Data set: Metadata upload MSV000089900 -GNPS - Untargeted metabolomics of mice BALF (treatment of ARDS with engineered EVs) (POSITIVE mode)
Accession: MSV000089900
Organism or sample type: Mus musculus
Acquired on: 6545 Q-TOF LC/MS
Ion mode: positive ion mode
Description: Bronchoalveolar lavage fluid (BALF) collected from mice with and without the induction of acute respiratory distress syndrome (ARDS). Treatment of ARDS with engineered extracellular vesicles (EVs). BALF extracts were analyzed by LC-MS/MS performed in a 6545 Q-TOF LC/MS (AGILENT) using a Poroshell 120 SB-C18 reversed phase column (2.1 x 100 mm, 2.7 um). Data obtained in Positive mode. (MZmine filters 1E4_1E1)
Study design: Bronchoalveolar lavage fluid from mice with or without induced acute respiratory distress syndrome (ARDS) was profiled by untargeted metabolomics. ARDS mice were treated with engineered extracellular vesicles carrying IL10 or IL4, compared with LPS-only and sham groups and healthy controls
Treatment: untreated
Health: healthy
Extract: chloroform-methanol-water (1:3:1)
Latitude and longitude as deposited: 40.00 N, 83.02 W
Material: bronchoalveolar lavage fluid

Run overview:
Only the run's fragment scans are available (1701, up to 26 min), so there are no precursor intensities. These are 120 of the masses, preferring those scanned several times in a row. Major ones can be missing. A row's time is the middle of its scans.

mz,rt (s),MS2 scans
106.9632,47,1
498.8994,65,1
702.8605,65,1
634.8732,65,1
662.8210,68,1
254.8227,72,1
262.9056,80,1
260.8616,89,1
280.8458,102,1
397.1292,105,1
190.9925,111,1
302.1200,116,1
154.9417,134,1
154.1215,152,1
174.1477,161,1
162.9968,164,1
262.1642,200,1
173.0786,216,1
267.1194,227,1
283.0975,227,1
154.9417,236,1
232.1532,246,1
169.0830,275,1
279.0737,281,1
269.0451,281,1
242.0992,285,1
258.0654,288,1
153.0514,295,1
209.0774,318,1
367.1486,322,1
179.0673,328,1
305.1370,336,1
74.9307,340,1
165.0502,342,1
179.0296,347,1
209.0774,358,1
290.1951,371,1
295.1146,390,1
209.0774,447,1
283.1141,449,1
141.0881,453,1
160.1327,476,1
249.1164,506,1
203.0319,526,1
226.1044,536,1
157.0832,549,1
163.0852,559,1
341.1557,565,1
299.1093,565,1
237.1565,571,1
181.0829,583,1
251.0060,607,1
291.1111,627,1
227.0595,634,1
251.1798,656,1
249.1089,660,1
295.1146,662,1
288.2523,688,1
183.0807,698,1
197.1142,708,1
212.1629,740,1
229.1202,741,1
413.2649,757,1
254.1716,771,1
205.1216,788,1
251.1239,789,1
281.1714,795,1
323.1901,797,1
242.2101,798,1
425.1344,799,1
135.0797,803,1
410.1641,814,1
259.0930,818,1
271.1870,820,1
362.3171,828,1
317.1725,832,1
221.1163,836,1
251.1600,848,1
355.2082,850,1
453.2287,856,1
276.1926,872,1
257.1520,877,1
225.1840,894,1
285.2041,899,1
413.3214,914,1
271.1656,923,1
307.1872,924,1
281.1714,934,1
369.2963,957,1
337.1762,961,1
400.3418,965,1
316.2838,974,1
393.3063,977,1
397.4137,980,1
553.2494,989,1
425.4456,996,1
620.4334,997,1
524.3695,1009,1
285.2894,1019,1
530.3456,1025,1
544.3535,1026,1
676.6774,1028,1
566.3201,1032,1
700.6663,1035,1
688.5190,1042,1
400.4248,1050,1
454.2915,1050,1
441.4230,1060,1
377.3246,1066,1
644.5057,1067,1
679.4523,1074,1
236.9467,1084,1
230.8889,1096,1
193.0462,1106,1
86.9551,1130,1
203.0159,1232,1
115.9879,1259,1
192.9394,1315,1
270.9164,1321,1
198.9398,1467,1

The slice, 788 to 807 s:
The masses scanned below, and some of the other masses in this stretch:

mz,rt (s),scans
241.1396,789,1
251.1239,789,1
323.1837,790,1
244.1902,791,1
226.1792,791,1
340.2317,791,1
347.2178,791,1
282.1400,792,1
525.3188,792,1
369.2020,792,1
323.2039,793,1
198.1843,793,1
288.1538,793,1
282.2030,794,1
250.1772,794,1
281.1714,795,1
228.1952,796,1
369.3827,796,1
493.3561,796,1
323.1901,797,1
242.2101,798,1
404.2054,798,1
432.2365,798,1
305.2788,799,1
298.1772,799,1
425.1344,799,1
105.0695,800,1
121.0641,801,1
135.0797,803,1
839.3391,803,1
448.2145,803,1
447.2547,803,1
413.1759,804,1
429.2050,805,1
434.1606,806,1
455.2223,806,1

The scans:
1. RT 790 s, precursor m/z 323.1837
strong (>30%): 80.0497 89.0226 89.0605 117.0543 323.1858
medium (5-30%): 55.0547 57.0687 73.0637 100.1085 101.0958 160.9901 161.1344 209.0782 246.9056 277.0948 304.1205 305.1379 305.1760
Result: Ion formula probably C18H27O5+. Estimated probability 0.57.
Assigned peaks: 323.1858: C18H27O5+ (precursor); 117.0543: C5H9O3+; 101.0958: C6H13O+; 89.0226: C3H5O3+; 73.0637: C4H9O+; 57.0687: C4H9+; 55.0547: C4H7+

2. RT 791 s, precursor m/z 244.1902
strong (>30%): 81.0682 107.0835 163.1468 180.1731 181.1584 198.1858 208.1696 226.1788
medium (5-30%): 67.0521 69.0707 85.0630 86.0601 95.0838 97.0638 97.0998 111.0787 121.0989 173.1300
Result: The ion is C13H26NO3+. This ion alone may not settle the call. Estimated probability 0.98.
Assigned peaks: 226.1788: C13H24NO2+ (loss of H2O); 208.1696: C13H22NO+ (loss of 2 H2O); 181.1584: C12H21O+ (loss of CH5NO2); 180.1731: C12H22N+ (loss of CH2O2 + H2O); 163.1468: C12H19+; 97.0998: C7H13+; 97.0638: C6H9O+; 86.0601: C4H8NO+

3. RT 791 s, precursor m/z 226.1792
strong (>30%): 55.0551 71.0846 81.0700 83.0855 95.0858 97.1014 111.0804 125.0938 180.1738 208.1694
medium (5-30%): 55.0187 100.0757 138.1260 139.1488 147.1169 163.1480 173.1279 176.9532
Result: The ion is C13H24NO2+. Estimated probability 1.00.
Assigned peaks: 208.1694: C13H22NO+ (loss of H2O); 180.1738: C12H22N+ (loss of CH2O2); 163.1480: C12H19+ (loss of CH5NO2); 147.1169: C11H15+; 111.0804: C7H11O+; 100.0757: C5H10NO+; 97.1014: C7H13+; 95.0858: C7H11+; 83.0855: C6H11+; 81.0700: C6H9+; 71.0846: C5H11+

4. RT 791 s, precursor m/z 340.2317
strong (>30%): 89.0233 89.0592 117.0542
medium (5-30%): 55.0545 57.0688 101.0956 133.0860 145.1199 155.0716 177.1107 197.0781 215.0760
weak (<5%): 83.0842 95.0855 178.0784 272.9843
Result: [M+NH4]+ of C15H30O7, probably 2-[2-[2-(2-butoxyethoxy)ethoxy]ethoxy]ethyl ethyl carbonate, CCCCOCCOCCOCCOCCOC(=O)OCC. Estimated probability 0.73. Class: Organic carbonic acids and derivatives.
Assigned peaks: 177.1107: C8H17O4+; 133.0860: C6H13O3+; 117.0542: C5H9O3+ (*CCOC(=O)OCC); 101.0956: C6H13O+ (*CCOCCCC); 95.0855: C7H11+; 89.0592: C4H9O2+; 89.0233: C3H5O3+; 83.0842: C6H11+; 57.0688: C4H9+ (*CCCC); 55.0545: C4H7+
Structure candidates for C15H30O7 [M+NH4]+, most likely first: 2-[2-[2-(2-butoxyethoxy)ethoxy]ethoxy]ethyl ethyl carbonate, CCCCOCCOCCOCCOCCOC(=O)OCC: 0.73; other: 0.27

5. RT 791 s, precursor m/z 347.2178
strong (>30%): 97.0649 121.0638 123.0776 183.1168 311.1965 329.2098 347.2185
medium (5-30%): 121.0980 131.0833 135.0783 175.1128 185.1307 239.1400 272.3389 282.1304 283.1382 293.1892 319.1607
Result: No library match. No confident formula. Mass differences fit 2 H2O to 311.1965.

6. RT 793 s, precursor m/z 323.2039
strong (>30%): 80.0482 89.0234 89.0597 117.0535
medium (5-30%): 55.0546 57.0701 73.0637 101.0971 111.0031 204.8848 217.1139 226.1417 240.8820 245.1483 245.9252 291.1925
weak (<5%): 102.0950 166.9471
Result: Appears at about the same time as scan 4, and together they fit one molecule, C15H30O7, as [M+NH4]+ there and [M+H]+ here. From this scan alone: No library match. No confident formula.

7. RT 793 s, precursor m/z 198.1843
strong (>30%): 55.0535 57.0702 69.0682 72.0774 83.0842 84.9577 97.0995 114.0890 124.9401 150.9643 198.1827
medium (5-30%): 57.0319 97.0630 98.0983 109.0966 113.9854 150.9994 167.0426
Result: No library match. No confident formula.

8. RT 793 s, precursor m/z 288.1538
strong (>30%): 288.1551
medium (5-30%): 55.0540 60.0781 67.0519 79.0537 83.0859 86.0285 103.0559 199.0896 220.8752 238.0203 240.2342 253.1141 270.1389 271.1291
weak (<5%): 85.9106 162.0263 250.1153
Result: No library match. No confident formula.

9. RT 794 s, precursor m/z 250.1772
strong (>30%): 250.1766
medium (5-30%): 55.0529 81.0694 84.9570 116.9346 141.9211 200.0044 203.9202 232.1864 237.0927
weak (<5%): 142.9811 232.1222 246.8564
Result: The ion is C13H25NNaO2+. This ion alone may not settle the call.

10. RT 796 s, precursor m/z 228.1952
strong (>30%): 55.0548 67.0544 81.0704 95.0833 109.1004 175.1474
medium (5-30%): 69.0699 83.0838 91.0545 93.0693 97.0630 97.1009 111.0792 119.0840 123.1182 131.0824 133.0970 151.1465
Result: The ion is C13H26NO2+. Estimated probability 1.00. Class: Fatty Acyls.
Assigned peaks: 175.1474: C13H19+ (loss of 2 H2O + NH3); 119.0840: C9H11+; 111.0792: C7H11O+; 109.1004: C8H13+; 97.1009: C7H13+; 93.0693: C7H9+; 91.0545: C7H7+; 81.0704: C6H9+; 69.0699: C5H9+; 67.0544: C5H7+; 55.0548: C4H7+

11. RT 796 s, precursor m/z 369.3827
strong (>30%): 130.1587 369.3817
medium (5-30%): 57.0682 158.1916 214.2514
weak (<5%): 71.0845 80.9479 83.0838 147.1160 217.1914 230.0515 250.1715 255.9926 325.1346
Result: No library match. Tentative formulas, best first: C23H49N2O+ 0.34.

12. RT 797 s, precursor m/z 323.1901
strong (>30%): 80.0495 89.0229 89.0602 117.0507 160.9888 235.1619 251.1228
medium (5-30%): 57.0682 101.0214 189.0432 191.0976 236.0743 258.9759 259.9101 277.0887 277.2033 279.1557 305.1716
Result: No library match. No confident formula.

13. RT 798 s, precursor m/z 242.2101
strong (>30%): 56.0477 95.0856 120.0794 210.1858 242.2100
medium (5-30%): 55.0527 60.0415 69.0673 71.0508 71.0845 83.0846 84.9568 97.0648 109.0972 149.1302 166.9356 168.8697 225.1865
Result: The ion is C14H28NO2+.

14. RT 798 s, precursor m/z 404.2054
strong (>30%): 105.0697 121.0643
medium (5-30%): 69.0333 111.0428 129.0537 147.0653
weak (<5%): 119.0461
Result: Ion C22H30NO6+, likely [M+NH4]+ of C22H26O6; structure open. Estimated probability 0.98.
Assigned peaks: 147.0653: C6H11O4+; 129.0537: C6H9O3+; 121.0643: C8H9O+; 111.0428: C6H7O2+; 105.0697: C8H9+; 69.0333: C4H5O+
Structure candidates for C22H26O6 [M+NH4]+, most likely first: Cc1ccc(C2OC3COC(c4ccc(C)cc4)OC3C(C(O)CO)O2)cc1: 0.38; Cc1ccc(C2OCC(C(O)C(O)C3COC(c4ccc(C)cc4)O3)O2)cc1: 0.09; Cc1ccccc1C1OC2COC(c3ccccc3C)OC2C(C(O)CO)O1: 0.04; Cc1ccc(C2OCC(C3OC(c4ccc(C)cc4)OC3C(O)CO)O2)cc1: 0.03; other: 0.46

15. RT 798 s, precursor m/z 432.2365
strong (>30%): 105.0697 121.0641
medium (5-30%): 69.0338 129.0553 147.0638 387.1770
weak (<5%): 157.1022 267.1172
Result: Ion formula probably C24H34NO6+. Estimated probability 0.85.
Assigned peaks: 387.1770: C22H27O6+ (loss of C2H7N); 147.0638: C6H11O4+; 121.0641: C8H9O+; 105.0697: C8H9+; 69.0338: C4H5O+

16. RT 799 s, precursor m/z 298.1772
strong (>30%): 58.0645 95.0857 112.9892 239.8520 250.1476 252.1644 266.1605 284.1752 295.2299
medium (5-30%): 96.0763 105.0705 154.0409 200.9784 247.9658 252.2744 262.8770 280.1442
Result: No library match. No confident formula.

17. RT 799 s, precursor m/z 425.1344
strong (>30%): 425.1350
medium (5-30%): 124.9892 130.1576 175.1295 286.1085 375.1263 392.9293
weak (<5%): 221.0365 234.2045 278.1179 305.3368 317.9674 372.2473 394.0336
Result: Elutes with scan 14, and the two masses fit one molecule, C22H26O6, as [M+NH4]+ there and [M+K]+ here. So this ion is probably C22H26KO6+.

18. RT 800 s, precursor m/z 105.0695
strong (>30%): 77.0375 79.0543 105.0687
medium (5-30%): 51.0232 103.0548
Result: The ion is C8H9+. Estimated probability 1.00.
Assigned peaks: 105.0687: C8H9+ (precursor); 79.0543: C6H7+ (loss of C2H2); 77.0375: C6H5+ (loss of C2H4); 51.0232: C4H3+ (loss of C4H6)

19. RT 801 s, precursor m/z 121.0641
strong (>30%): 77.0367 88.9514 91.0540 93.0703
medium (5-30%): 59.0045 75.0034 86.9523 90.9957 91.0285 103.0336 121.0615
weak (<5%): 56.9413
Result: Ion formula probably C8H9O+. A better scan would help confirm this.

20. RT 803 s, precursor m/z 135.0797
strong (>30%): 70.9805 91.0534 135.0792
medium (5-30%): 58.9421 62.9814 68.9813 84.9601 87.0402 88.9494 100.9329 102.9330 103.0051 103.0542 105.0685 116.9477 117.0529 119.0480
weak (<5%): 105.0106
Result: Ion C9H11O+, likely [M+H]+ of C9H10O; structure open.

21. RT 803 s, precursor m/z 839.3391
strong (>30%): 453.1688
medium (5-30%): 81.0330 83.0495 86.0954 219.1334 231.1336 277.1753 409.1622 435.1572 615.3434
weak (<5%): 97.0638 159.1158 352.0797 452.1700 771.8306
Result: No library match. No confident formula.

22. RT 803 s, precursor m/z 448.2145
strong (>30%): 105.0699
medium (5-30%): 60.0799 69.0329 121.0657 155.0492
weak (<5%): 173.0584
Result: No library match. No confident formula.

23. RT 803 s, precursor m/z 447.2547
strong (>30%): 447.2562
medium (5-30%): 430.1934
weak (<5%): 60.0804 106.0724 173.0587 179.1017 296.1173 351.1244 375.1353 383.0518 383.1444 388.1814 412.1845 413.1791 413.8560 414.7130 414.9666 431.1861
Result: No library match. No confident formula. Mass differences fit C3H9N to 388.1814.

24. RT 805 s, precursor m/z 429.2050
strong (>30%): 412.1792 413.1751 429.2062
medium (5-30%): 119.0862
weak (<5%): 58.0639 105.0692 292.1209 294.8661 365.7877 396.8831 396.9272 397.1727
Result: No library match. No confident formula. Mass differences fit NH3 to 412.1792.

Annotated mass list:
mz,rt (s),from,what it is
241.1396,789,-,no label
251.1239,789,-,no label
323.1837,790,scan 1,tentatively C18H27O5+
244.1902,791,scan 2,probably C13H26NO3+
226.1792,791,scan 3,C13H24NO2+
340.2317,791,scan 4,"likely 2-[2-[2-(2-butoxyethoxy)ethoxy]ethoxy]ethyl ethyl carbonate, C15H30O7 [M+NH4]+, usually a lab contaminant"
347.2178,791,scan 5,no label
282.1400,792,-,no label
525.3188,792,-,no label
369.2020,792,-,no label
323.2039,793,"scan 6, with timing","probably [M+H]+ of the molecule that gives 340.2317 (C15H30O7), usually a lab contaminant"
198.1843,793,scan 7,no label
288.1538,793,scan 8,no label
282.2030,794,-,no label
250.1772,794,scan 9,probably C13H25NNaO2+
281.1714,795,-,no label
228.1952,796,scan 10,C13H26NO2+
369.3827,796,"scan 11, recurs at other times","no label (perhaps background, or a peak's tail)"
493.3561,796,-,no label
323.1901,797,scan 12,no label
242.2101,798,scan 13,probably C14H28NO2+
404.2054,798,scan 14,probably C22H26O6 [M+NH4]+
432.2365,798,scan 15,tentatively C24H34NO6+
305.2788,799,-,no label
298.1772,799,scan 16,no label
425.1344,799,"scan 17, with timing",probably [M+K]+ of the molecule that gives 404.2054 (C22H26O6)
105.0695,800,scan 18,C8H9+
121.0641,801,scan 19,tentatively C8H9O+
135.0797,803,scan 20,probably C9H10O [M+H]+
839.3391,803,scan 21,no label
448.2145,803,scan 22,no label
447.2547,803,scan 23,no label
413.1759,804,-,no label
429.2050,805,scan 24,no label
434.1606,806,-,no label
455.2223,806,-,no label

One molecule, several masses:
- At 791 s, 2 masses probably come from one molecule, likely 2-[2-[2-(2-butoxyethoxy)ethoxy]ethoxy]ethyl ethyl carbonate (C15H30O7), usually a lab contaminant: 340.2317 [M+NH4]+ and 323.2039 [M+H]+.
- At 798 s, 2 masses probably come from one molecule, C22H26O6: 404.2054 [M+NH4]+ and 425.1344 [M+K]+.